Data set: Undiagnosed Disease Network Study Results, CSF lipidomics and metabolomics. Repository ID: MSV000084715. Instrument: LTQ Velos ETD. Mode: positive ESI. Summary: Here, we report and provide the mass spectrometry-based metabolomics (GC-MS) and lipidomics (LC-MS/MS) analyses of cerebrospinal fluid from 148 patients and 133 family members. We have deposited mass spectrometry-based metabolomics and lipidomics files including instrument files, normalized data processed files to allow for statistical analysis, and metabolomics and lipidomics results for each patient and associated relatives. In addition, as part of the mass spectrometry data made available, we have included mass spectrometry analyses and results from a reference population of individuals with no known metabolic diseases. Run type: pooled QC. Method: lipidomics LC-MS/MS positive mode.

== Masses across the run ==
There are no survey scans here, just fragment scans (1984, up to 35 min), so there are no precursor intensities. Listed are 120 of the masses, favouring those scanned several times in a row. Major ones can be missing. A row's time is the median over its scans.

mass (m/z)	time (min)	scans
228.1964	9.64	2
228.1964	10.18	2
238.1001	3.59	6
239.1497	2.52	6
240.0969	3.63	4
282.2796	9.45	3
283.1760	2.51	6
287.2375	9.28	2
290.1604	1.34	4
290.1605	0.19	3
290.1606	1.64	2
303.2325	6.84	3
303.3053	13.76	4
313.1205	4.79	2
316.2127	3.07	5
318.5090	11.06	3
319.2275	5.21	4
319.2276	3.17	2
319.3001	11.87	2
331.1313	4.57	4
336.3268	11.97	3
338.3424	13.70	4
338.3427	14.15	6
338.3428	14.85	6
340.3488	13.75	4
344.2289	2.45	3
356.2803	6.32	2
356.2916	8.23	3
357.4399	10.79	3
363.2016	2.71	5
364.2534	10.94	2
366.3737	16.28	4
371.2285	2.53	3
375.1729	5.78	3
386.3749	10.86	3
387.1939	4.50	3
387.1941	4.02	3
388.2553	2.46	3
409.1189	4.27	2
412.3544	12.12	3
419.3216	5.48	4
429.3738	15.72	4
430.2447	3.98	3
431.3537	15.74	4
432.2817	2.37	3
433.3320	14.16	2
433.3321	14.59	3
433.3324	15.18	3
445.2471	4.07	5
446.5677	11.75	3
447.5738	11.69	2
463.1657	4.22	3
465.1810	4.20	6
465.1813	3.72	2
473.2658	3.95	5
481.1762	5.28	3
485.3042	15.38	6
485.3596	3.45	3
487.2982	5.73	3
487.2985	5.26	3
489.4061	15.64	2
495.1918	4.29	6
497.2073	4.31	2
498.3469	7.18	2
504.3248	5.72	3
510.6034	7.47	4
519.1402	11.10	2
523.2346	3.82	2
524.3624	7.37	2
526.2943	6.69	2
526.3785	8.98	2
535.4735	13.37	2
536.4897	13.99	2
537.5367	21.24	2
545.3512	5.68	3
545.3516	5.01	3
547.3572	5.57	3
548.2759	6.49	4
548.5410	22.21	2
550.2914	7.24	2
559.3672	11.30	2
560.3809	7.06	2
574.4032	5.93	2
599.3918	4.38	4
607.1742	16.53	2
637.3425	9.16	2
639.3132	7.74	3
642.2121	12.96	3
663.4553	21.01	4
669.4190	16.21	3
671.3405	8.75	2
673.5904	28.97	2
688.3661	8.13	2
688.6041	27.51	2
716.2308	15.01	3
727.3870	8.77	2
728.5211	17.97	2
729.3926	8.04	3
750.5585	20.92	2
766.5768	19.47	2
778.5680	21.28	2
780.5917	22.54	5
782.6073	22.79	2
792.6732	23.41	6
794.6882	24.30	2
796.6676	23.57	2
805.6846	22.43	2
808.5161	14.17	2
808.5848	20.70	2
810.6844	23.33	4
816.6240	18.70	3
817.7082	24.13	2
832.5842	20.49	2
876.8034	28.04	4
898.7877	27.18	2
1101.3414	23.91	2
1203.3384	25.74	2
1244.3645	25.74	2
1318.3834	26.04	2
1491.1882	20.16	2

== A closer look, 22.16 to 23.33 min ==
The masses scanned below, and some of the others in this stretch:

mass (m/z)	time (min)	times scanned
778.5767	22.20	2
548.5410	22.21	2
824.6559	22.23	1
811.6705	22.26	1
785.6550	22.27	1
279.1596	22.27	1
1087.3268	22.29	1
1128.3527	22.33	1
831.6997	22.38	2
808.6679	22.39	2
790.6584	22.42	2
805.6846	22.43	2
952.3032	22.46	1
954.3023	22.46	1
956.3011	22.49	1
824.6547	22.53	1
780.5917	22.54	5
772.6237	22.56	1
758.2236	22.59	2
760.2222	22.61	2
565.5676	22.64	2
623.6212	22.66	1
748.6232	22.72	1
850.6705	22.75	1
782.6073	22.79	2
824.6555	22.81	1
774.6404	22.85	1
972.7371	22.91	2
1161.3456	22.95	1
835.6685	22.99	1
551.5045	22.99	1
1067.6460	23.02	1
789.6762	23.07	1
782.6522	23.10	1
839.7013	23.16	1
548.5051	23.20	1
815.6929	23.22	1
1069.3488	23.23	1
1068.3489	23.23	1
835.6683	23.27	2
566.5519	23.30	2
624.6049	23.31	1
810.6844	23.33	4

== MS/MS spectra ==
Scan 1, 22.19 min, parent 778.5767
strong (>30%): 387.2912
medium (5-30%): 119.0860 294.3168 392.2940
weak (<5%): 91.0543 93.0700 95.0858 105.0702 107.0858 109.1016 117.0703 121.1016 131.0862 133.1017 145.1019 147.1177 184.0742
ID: Composition C45H81NO7P+; not identified further. Confidence 1.00.
Peak assignments: 91.0543 C7H7+ | 93.0700 C7H9+ | 95.0858 C7H11+ | 105.0702 C8H9+ | 119.0860 C9H11+ | 121.1016 C9H13+ | 133.1017 C10H13+ | 294.3168 C20H40N+ | 387.2912 C25H39O3+ | 392.2940 C20H43NO4P+

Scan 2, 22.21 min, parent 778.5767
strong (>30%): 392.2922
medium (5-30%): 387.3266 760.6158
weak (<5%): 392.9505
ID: Ion formula probably C45H81NO7P+. Confidence 0.82. Likely class: Glycerophospholipids.
Peak assignments: 387.3266 C26H43O2+ | 392.2922 C24H40O4+•

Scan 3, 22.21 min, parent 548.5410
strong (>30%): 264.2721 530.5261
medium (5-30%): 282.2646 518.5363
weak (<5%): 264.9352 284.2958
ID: Composition C36H70NO2+; not identified further.

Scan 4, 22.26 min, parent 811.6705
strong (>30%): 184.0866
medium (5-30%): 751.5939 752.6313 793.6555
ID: Probably SM 42:3;O2, C47H91N2O6P, as [M+H]+. This scan alone may not settle the call. Confidence 0.73.

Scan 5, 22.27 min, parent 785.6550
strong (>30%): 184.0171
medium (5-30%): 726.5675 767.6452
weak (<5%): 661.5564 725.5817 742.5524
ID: Ion formula probably C45H90N2O6P+. Confidence 0.86.
Peak assignments: 184.0171 C7H7NO3P+ | 767.6452 C45H88N2O5P+ (loss of H2O)

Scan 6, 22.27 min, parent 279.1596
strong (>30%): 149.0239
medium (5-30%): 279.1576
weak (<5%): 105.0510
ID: Ion C16H23O4+, likely [M+H]+ of C16H22O4; structure open. Confidence 0.79. Likely class: Benzene and substituted derivatives.
Possible structures for C16H22O4 [M+H]+ (probability): 30% Dibutyl phthalate, CCCCOC(=O)c1ccccc1C(=O)OCCCC | 7% Diisobutyl phthalate, CC(C)COC(=O)c1ccccc1C(=O)OCC(C)C | 7% Octyl hydrogen phthalate, CCCCCCCCOC(=O)c1ccccc1C(=O)O | 56% not listed
Peak assignments: 149.0239 C8H5O3+ | 279.1576 precursor

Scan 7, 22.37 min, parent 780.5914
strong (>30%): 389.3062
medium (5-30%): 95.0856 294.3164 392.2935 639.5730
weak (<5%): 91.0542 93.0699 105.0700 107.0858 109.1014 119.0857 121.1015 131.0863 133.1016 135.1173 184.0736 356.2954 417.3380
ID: A weak lead: PE O-40:5, C45H82NO7P, [M+H]+. Confidence 0.56.
Peak assignments: 93.0699 C7H9+ | 95.0856 C7H11+ | 107.0858 C8H11+ | 121.1015 C9H13+ | 294.3164 C20H40N+ | 389.3062 C25H41O3+ | 392.2935 C20H43NO4P+ | 639.5730 C43H75O3+

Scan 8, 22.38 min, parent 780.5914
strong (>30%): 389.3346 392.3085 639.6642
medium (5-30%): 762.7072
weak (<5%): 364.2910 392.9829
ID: Ion formula probably C45H83NO7P+. Confidence 0.74.

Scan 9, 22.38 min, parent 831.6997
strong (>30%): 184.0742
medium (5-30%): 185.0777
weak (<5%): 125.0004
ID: Ion C47H96N2O7P+, likely [M+H]+ of C47H95N2O7P; structure open. Confidence 0.85.
Peak assignments: 125.0004 C2H6O4P+ | 184.0742 C5H15NO4P+

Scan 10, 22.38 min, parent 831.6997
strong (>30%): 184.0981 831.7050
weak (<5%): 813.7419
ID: Ion C47H96N2O7P+, likely [M+H]+ of C47H95N2O7P; structure open. This scan alone may not settle the call. Confidence 0.79.
Peak assignments: 184.0981 C9H14NO3+ | 831.7050 precursor

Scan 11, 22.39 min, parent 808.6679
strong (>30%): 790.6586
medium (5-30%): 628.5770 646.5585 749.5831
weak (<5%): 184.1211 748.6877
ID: A weak lead: HexCer 42:2;O3, C48H91NO9, [M+H-H2O]+. This scan alone may not settle the call. Confidence 0.67.
Peak assignments: 790.6586 C48H88NO7+ (loss of H2O)

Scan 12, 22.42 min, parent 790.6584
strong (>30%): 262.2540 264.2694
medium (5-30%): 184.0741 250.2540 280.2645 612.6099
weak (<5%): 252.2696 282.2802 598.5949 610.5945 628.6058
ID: A weak lead: HexCer 42:3;O2, C48H89NO8, [M+H-H2O]+. Confidence 0.57.
Peak assignments: 250.2540 C17H32N+ | 252.2696 C17H34N+ | 262.2540 C18H32N+ | 264.2694 C18H34N+ | 280.2645 C18H34NO+ | 282.2802 C18H36NO+ | 610.5945 C42H76NO+ | 612.6099 C42H78NO+ | 628.6058 C42H78NO2+

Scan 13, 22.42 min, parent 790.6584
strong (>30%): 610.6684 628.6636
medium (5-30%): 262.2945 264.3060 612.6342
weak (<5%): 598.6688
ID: Composition C48H88NO7+; not identified further. This scan alone may not settle the call. Some main peaks are unassigned, so the spectrum may be mixed.

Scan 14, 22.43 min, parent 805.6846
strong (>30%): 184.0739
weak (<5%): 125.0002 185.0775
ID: Ion formula probably C45H94N2O7P+. Confidence 0.74.
Peak assignments: 184.0739 C5H15NO4P+

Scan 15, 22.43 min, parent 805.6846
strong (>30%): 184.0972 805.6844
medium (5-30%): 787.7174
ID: Ion formula probably C45H94N2O7P+. This scan alone may not settle the call. Confidence 0.73.
Peak assignments: 184.0972 C9H14NO3+ | 805.6844 precursor

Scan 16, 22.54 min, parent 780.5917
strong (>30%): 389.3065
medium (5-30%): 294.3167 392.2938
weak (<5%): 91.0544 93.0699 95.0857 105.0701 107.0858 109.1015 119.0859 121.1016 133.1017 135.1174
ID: Composition C45H83NO7P+; not identified further. Confidence 1.00. Likely class: Glycerophospholipids.
Peak assignments: 95.0857 C7H11+ | 121.1016 C9H13+ | 294.3167 C20H40N+ | 389.3065 C25H41O3+ | 392.2938 C20H43NO4P+

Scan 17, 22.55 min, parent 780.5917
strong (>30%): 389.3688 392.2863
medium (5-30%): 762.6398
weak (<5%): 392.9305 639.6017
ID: Ion formula probably C45H83NO7P+. Confidence 0.64.

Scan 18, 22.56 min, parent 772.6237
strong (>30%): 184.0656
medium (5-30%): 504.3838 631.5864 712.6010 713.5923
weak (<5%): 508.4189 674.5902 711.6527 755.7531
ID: Ion formula probably C44H87NO7P+. Confidence 0.71.
Peak assignments: 504.3838 C27H55NO5P+ | 712.6010 C42H83NO5P+ (loss of C2H4O2)

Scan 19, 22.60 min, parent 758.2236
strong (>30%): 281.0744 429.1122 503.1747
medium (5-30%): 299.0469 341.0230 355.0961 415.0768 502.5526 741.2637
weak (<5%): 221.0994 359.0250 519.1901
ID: Likely siloxane background ion. This scan alone may not settle the call. Confidence 0.93.

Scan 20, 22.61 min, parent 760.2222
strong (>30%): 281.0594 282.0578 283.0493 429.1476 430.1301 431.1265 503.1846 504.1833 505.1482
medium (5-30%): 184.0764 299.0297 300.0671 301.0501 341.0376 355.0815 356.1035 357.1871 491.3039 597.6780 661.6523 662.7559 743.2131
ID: Likely siloxane background ion. This scan alone may not settle the call. Confidence 0.93.

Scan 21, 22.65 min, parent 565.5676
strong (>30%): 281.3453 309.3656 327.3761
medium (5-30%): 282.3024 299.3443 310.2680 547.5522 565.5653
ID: Composition C36H73N2O2+; not identified further. This scan alone may not settle the call. Some main peaks are unassigned, so the spectrum may be mixed.

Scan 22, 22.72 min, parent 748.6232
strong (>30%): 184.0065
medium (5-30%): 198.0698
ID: Ion formula probably C42H87NO7P+. This scan alone may not settle the call.

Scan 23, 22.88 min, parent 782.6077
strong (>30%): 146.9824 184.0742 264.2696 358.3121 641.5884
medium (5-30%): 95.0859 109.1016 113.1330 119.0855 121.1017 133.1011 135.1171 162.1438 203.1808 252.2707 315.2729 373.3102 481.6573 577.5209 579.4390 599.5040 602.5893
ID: Composition C45H85NO7P+; not identified further. Confidence 0.99. Likely class: Glycerophospholipids.
Peak assignments: 95.0859 C7H11+ | 109.1016 C8H13+ | 113.1330 C8H17+ | 119.0855 C9H11+ | 121.1017 C9H13+ | 133.1011 C10H13+ | 135.1171 C10H15+ | 184.0742 C5H15NO4P+ | 203.1808 C15H23+ | 264.2696 C18H34N+ | 358.3121 C24H40NO+ | 373.3102 C25H41O2+ | 577.5209 C37H69O4+ | 579.4390 C31H64O7P+ | 599.5040 C39H67O4+ | 602.5893 C40H76NO2+ | 641.5884 C43H77O3+

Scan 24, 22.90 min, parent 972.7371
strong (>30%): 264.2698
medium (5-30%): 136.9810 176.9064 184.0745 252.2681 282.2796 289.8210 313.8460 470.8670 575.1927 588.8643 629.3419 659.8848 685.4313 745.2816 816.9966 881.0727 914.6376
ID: [M+H]+ of Hex2Cer 42:2;O2, C54H101NO13. Confidence 1.00.
Peak assignments: 264.2698 C18H34N+ | 282.2796 C18H36NO+

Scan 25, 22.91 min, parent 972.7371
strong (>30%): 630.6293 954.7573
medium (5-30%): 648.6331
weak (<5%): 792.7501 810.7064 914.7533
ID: Composition C54H102NO13+; not identified further. This scan alone may not settle the call. Some main peaks are unassigned, so the spectrum may be mixed.

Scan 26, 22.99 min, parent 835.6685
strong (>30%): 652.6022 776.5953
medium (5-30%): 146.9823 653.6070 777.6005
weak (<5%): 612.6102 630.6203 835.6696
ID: [M+Na]+ of SM 42:2;O2, C47H93N2O6P. Confidence 0.93.
Peak assignments: 146.9823 C2H5NaO4P+ | 652.6022 C42H79NNaO2+ | 776.5953 C44H84NNaO6P+ (loss of C3H9N) | 835.6696 precursor

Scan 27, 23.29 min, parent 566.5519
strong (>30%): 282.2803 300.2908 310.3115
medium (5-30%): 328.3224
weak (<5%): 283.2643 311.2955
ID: Ion C36H72NO3+, likely [M+H]+ of C36H71NO3; structure open. Confidence 0.99. Likely class: Fatty Acyls.
Possible structures for C36H71NO3 [M+H]+ (probability): 6% N-hexadecanoyl-N-(2-hydroxyethyl)octadecanamide, CCCCCCCCCCCCCCCCCC(=O)N(CCO)C(=O)CCCCCCCCCCCCCCC | 3% CCCCCCCCCCCCCCCCCC(=O)NCCOC(=O)CCCCCCCCCCCCCCC (in silico) | 3% CCCCCCCCCCCCCCCCCC(=O)OCCNC(=O)CCCCCCCCCCCCCCC (in silico) | 88% not listed
Peak assignments: 282.2803 C18H36NO+ | 283.2643 C18H35O2+ | 300.2908 C18H38NO2+ | 310.3115 C20H40NO+ | 328.3224 C20H42NO2+

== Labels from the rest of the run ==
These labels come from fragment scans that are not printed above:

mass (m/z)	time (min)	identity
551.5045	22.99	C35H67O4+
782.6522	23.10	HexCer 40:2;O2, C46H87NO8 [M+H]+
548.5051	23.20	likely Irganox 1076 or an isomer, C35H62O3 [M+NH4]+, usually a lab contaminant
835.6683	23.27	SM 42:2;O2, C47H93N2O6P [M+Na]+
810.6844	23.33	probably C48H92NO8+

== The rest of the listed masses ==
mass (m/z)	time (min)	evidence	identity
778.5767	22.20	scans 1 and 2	C45H81NO7P+
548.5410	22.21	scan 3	probably C36H70NO2+
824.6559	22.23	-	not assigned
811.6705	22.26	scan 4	likely SM 42:3;O2, C47H91N2O6P [M+H]+
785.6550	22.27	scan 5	tentatively C45H90N2O6P+
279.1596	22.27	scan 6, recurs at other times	probably C16H22O4 [M+H]+ (perhaps background, or a peak's tail)
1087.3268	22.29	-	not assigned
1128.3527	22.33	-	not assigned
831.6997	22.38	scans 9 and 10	probably C47H95N2O7P [M+H]+
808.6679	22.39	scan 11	tentatively HexCer 42:2;O3, C48H91NO9 [M+H-H2O]+
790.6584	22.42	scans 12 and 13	tentatively HexCer 42:3;O2, C48H89NO8 [M+H-H2O]+
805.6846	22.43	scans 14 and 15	tentatively C45H94N2O7P+
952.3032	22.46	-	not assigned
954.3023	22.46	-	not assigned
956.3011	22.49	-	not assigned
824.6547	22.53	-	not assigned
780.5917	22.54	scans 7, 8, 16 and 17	tentatively PE O-40:5, C45H82NO7P [M+H]+
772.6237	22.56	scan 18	tentatively C44H87NO7P+
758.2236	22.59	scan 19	probably a siloxane background ion
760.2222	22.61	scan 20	probably a siloxane background ion
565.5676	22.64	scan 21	probably C36H73N2O2+ (the spectrum may be mixed)
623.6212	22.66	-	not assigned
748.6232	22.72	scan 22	tentatively C42H87NO7P+
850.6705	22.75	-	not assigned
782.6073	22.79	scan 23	C45H85NO7P+
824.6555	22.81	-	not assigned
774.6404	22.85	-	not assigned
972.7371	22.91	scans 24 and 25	Hex2Cer 42:2;O2, C54H101NO13 [M+H]+
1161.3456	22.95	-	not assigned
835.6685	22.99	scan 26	SM 42:2;O2, C47H93N2O6P [M+Na]+
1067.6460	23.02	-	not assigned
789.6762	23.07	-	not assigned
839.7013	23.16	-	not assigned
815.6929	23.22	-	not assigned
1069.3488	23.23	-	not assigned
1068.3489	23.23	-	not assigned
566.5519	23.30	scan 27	probably C36H71NO3 [M+H]+
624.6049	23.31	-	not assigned